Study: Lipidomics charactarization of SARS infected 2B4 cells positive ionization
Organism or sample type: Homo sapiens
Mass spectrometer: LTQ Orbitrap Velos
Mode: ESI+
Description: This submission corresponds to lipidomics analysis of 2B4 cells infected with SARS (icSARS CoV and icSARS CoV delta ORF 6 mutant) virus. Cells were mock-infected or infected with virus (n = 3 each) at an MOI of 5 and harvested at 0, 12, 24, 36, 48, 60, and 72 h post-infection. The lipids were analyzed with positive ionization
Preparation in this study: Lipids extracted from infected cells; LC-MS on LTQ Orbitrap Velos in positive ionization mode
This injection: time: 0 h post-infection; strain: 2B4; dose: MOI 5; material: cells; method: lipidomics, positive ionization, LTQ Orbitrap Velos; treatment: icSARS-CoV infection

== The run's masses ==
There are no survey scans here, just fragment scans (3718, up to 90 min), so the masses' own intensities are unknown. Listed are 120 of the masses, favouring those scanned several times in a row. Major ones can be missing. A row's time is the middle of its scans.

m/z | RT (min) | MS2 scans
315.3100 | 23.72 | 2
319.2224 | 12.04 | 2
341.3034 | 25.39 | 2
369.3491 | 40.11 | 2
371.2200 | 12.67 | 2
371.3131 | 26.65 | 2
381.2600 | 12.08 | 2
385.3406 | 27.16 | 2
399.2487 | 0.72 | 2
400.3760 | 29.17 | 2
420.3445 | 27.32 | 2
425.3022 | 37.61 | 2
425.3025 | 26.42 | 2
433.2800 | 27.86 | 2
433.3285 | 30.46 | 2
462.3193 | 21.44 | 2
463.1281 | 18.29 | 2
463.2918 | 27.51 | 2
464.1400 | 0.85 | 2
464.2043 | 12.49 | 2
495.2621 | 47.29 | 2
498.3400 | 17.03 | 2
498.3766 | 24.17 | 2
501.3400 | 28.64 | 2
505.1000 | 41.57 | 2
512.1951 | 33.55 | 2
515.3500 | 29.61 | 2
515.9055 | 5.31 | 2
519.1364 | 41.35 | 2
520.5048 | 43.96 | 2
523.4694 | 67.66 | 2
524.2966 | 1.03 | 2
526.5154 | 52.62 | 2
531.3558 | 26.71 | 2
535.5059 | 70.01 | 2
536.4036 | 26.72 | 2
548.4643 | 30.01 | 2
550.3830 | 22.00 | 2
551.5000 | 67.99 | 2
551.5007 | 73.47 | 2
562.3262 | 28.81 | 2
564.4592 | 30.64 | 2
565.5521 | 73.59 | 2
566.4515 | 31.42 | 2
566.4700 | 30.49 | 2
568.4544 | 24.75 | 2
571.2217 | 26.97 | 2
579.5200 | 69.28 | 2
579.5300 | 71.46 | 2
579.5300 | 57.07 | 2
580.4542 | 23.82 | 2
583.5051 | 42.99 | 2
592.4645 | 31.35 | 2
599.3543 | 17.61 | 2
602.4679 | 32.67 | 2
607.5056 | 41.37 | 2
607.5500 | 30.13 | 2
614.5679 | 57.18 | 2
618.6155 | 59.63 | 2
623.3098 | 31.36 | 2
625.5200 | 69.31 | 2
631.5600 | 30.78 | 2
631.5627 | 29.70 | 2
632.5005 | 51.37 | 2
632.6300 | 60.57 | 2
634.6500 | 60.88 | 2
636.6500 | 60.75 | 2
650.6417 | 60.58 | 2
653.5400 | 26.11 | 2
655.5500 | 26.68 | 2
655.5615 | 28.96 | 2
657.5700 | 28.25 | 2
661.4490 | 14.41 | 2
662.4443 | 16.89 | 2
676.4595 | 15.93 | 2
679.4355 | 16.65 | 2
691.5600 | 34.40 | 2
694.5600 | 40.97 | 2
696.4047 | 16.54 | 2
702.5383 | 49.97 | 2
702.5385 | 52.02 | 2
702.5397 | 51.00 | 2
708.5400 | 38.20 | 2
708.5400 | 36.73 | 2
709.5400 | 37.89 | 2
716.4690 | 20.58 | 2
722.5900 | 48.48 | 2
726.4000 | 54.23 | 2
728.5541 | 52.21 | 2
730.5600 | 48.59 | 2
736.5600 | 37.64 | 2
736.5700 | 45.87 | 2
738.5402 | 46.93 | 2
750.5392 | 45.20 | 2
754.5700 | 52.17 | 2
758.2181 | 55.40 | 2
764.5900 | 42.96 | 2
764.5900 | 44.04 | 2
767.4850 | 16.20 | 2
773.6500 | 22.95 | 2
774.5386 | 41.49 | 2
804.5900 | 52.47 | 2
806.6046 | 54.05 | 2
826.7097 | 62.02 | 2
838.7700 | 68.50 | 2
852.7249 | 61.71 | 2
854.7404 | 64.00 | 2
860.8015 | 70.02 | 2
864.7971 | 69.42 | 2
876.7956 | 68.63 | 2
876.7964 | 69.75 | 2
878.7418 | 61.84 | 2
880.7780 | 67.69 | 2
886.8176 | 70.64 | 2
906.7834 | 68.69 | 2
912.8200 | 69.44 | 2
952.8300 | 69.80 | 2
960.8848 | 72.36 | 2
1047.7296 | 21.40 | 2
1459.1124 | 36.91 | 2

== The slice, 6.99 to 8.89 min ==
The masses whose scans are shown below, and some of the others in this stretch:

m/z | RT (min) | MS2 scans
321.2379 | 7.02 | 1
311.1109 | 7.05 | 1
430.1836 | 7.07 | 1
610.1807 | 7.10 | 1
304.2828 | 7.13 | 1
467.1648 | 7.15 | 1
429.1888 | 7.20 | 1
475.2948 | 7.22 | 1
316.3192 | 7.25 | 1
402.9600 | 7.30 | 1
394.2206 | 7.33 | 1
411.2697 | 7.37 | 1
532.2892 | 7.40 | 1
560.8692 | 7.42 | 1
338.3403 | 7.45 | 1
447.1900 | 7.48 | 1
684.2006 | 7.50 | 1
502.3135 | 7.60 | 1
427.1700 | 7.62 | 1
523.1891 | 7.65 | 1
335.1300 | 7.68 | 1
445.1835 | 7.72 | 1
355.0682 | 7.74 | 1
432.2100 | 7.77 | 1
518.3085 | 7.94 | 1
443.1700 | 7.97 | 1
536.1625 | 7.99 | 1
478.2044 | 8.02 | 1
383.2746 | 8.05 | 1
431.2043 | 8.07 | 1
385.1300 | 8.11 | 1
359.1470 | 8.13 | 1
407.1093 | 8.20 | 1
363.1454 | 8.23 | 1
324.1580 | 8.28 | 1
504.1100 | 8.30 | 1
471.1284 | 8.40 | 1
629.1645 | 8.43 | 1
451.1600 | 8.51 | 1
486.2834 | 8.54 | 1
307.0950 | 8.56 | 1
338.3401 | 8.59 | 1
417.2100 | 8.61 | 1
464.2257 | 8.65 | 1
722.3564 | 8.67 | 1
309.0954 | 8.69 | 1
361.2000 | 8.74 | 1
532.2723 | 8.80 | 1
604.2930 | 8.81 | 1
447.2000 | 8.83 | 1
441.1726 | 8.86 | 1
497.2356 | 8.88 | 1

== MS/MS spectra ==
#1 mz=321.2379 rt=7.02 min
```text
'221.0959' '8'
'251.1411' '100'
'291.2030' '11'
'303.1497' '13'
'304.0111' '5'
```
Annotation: Best ion formula, uncertain: C18H34NaO3+. A better scan would help confirm this. Much of the strong signal is not assigned to this ion.

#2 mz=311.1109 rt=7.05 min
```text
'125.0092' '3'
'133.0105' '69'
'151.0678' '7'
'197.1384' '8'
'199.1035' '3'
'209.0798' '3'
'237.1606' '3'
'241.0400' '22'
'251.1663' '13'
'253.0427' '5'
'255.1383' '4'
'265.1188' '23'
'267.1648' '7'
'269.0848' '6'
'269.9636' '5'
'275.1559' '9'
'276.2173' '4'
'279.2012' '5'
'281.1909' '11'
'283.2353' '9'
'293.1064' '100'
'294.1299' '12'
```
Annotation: Best ion formula, uncertain: C16H15N4O3+. A better scan would help confirm this. Much of the strong signal is not assigned to this ion.

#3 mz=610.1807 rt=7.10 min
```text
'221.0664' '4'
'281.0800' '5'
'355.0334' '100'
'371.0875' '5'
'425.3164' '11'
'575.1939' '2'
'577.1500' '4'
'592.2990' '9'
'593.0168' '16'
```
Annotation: Reads as siloxane background ion. A better scan would help confirm this.

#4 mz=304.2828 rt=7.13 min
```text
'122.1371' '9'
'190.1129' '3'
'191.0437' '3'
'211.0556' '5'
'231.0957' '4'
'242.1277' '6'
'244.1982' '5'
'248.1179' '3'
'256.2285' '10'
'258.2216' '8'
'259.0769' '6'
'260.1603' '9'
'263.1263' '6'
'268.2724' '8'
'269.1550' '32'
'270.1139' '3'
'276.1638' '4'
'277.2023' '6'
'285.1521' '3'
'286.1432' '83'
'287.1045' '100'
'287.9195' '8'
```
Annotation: The ion is C17H38NO3+. A better scan would help confirm this. Much of the strong signal is not assigned to this ion.

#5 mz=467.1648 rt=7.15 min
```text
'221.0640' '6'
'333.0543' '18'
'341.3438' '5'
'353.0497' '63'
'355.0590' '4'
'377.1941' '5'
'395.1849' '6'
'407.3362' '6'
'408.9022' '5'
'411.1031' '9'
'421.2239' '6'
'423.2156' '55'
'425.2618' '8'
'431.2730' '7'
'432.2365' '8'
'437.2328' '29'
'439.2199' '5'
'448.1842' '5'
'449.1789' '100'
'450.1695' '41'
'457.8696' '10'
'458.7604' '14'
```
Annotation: Best ion formula, uncertain: C24H28NaO8+. Much of the strong signal is not assigned to this ion.

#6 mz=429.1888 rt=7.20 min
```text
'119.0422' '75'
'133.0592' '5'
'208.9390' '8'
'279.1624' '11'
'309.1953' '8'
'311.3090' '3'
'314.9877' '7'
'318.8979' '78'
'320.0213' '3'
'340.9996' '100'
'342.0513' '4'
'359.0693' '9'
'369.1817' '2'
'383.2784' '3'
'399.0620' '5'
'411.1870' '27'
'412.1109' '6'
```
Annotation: Reads as metal adduct ion. A better scan would help confirm this.

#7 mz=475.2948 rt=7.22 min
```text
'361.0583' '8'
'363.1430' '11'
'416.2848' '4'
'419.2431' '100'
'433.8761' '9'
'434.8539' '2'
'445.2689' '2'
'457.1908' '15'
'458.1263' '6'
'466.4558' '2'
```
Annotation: Best ion formula, uncertain: C28H44O4P+. A better scan would help confirm this. Much of the strong signal is not assigned to this ion.

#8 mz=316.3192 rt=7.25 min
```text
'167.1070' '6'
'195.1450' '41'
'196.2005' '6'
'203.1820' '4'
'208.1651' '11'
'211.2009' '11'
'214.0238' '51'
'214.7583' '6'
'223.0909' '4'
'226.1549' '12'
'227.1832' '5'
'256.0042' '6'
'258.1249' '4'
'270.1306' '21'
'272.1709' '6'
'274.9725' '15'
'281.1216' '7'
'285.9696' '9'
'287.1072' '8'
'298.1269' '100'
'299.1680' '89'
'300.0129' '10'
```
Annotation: Best ion formula, uncertain: C19H42NO2+. Much of the strong signal is not assigned to this ion.

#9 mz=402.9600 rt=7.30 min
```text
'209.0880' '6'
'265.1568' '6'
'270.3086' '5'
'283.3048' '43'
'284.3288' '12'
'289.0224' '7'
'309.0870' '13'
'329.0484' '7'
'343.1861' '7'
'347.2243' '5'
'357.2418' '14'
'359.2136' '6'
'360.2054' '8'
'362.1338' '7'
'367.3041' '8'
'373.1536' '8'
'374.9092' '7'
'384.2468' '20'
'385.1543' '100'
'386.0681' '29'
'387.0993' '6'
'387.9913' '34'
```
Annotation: Reads as inorganic or metal-containing ion. A better scan would help confirm this.

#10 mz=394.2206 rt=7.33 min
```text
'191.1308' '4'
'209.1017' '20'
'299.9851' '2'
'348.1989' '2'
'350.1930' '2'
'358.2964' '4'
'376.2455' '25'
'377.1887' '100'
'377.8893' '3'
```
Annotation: The ion is C21H32NO6+. A better scan would help confirm this.

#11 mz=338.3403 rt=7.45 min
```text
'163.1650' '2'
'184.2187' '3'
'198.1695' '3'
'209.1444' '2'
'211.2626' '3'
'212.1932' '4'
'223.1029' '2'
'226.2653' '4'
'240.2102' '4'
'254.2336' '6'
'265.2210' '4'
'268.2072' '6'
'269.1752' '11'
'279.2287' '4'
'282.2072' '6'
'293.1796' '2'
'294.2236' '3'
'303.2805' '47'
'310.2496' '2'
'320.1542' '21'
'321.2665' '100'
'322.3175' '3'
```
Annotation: The ion is C22H44NO+. A better scan would help confirm this. Much of the strong signal is not assigned to this ion.

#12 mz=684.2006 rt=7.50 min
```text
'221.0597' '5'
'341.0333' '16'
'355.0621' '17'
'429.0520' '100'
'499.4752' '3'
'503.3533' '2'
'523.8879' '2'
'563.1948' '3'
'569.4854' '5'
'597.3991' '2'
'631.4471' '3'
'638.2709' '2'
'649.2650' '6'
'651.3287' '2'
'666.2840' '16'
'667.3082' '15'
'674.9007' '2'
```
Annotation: Reads as siloxane background ion. A better scan would help confirm this.

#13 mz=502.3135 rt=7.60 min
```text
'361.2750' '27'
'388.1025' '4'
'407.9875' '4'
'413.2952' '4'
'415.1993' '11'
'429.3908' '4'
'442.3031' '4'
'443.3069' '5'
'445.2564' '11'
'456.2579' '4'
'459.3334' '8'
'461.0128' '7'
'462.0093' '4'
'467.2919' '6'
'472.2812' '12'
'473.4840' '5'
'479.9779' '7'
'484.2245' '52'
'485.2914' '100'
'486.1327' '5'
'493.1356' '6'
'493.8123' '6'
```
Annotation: Best ion formula, uncertain: C29H44NO6+. A better scan would help confirm this.

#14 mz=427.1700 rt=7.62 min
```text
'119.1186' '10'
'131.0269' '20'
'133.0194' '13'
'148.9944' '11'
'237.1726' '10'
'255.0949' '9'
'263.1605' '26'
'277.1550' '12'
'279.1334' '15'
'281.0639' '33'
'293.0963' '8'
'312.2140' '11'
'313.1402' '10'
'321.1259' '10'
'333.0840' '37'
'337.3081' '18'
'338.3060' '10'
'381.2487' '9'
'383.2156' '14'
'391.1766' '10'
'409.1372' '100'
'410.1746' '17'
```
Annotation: Best ion formula, uncertain: C22H28NaO7+. Another ion of the same compound would help confirm this. Much of the strong signal is not assigned to this ion.

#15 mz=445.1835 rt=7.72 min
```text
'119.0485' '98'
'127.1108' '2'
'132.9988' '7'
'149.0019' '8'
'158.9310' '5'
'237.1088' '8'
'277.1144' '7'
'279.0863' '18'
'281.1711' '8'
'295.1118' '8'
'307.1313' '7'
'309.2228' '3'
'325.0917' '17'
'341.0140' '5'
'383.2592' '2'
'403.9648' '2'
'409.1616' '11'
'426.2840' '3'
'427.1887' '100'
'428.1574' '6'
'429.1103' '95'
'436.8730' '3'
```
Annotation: Precursor loses 2 H2O to 409.1616. The ion is C24H29O8+. A better scan would help confirm this. Much of the strong signal is not assigned to this ion.

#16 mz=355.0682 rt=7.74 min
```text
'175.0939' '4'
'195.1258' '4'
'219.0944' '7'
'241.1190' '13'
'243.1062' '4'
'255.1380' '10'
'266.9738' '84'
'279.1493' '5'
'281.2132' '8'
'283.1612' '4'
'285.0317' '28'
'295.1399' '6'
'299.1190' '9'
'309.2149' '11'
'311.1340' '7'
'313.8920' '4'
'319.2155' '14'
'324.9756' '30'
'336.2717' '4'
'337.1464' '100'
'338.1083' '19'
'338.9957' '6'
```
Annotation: Reads as siloxane background ion. A better scan would help confirm this.

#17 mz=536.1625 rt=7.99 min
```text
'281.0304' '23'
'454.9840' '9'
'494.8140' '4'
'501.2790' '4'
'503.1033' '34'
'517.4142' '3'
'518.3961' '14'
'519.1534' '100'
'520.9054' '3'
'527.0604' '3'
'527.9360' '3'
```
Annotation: Reads as siloxane background ion. A better scan would help confirm this.

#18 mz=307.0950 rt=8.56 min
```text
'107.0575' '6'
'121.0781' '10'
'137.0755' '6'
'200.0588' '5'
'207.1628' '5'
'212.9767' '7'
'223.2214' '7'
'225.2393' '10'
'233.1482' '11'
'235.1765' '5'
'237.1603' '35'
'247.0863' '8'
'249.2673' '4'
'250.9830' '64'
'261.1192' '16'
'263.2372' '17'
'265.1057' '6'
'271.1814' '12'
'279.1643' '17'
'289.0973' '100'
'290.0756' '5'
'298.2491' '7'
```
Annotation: Best ion formula, uncertain: C19H15O4+. A better scan would help confirm this. Much of the strong signal is not assigned to this ion.

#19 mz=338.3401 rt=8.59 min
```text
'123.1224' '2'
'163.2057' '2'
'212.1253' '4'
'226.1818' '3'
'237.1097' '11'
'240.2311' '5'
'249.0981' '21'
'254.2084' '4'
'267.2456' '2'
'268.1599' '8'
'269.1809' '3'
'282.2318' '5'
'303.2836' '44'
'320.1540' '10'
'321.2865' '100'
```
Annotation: The ion is C22H44NO+. A better scan would help confirm this. Much of the strong signal is not assigned to this ion.

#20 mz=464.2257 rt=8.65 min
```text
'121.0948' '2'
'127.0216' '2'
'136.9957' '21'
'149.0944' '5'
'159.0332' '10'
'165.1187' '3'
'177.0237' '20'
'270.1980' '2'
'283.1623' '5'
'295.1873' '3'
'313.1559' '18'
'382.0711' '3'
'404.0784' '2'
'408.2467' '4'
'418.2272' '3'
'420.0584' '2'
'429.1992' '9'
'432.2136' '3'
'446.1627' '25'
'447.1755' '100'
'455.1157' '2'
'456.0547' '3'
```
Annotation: Best ion formula, uncertain: C24H34NO8+. A better scan would help confirm this. Much of the strong signal is not assigned to this ion.

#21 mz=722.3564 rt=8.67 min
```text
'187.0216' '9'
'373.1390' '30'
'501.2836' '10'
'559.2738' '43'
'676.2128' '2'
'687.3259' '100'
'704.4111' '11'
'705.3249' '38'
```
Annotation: Best ion formula, uncertain: C33H56NO16+. A better scan would help confirm this.

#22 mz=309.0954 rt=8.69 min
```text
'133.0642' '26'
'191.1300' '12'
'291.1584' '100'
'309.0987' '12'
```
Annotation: Precursor loses C6H8O6 to 133.0642. Best ion formula, uncertain: C15H17O7+. A better scan would help confirm this.

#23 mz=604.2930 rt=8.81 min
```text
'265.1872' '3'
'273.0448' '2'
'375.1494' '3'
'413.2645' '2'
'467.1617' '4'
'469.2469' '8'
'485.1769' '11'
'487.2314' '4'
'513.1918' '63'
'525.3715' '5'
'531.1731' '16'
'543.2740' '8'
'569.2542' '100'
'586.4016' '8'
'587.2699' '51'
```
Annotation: Best ion formula, uncertain: C28H46NO13+.

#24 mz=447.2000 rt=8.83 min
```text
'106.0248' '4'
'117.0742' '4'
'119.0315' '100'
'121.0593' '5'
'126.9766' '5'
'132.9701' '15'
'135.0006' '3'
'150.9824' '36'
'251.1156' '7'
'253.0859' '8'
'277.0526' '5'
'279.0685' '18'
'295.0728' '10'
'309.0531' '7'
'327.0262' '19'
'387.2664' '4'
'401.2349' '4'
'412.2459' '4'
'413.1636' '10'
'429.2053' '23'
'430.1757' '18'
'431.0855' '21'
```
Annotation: Best ion formula, uncertain: C25H27N4O4+.

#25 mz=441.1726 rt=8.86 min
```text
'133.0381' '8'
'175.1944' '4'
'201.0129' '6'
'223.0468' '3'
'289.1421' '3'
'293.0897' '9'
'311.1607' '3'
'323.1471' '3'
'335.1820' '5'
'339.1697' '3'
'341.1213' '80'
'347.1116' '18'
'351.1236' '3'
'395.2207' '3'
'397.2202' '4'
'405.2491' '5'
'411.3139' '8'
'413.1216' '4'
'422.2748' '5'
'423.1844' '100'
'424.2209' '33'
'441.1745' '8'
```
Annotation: Best ion formula, uncertain: C21H29O10+. A better scan would help confirm this. Much of the strong signal is not assigned to this ion.

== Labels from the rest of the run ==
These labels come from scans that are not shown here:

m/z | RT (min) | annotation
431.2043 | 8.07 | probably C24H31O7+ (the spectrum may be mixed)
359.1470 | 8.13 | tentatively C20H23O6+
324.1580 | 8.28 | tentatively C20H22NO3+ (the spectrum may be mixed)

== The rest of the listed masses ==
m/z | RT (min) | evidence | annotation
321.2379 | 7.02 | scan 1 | tentatively C18H34NaO3+ (the spectrum may be mixed)
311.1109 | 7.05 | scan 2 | tentatively C16H15N4O3+ (the spectrum may be mixed)
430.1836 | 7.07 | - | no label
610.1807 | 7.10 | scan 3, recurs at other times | probably a siloxane background ion (perhaps background, or a peak's tail)
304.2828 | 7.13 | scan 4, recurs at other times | probably C17H38NO3+ (the spectrum may be mixed) (perhaps background, or a peak's tail)
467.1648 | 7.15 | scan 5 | tentatively C24H28NaO8+ (the spectrum may be mixed)
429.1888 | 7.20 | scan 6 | probably a metal adduct ion
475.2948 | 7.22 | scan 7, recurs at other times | tentatively C28H44O4P+ (the spectrum may be mixed) (perhaps background, or a peak's tail)
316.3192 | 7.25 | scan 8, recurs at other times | tentatively C19H42NO2+ (the spectrum may be mixed) (perhaps background, or a peak's tail)
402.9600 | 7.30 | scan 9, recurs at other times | probably an inorganic or metal-containing ion (perhaps background, or a peak's tail)
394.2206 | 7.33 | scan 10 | probably C21H32NO6+
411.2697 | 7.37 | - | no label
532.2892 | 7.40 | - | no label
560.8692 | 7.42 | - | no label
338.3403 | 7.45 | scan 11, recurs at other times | probably C22H44NO+ (the spectrum may be mixed) (perhaps background, or a peak's tail)
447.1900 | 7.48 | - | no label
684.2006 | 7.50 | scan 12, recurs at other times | probably a siloxane background ion (perhaps background, or a peak's tail)
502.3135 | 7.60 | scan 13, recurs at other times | tentatively C29H44NO6+ (perhaps background, or a peak's tail)
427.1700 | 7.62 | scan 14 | tentatively C22H28NaO7+ (the spectrum may be mixed)
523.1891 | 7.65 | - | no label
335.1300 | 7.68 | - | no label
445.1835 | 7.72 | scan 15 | probably C24H29O8+ (the spectrum may be mixed)
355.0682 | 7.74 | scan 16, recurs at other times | probably a siloxane background ion (perhaps background, or a peak's tail)
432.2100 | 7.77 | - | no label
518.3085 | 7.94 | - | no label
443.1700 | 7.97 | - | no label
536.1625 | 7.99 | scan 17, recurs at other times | probably a siloxane background ion (perhaps background, or a peak's tail)
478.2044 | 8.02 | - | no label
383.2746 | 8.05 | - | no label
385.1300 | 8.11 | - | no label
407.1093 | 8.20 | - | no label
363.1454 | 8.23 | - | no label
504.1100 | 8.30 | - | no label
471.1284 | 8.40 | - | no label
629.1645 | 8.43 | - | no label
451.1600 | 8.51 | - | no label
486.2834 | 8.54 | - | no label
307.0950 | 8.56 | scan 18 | tentatively C19H15O4+ (the spectrum may be mixed)
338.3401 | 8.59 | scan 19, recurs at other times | probably C22H44NO+ (the spectrum may be mixed) (perhaps background, or a peak's tail)
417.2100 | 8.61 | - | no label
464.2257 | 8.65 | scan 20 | tentatively C24H34NO8+ (the spectrum may be mixed)
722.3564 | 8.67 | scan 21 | tentatively C33H56NO16+
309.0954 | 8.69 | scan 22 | tentatively C15H17O7+
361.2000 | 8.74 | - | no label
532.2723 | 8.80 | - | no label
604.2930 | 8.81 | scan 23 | tentatively C28H46NO13+
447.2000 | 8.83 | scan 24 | tentatively C25H27N4O4+
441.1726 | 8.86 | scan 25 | tentatively C21H29O10+ (the spectrum may be mixed)
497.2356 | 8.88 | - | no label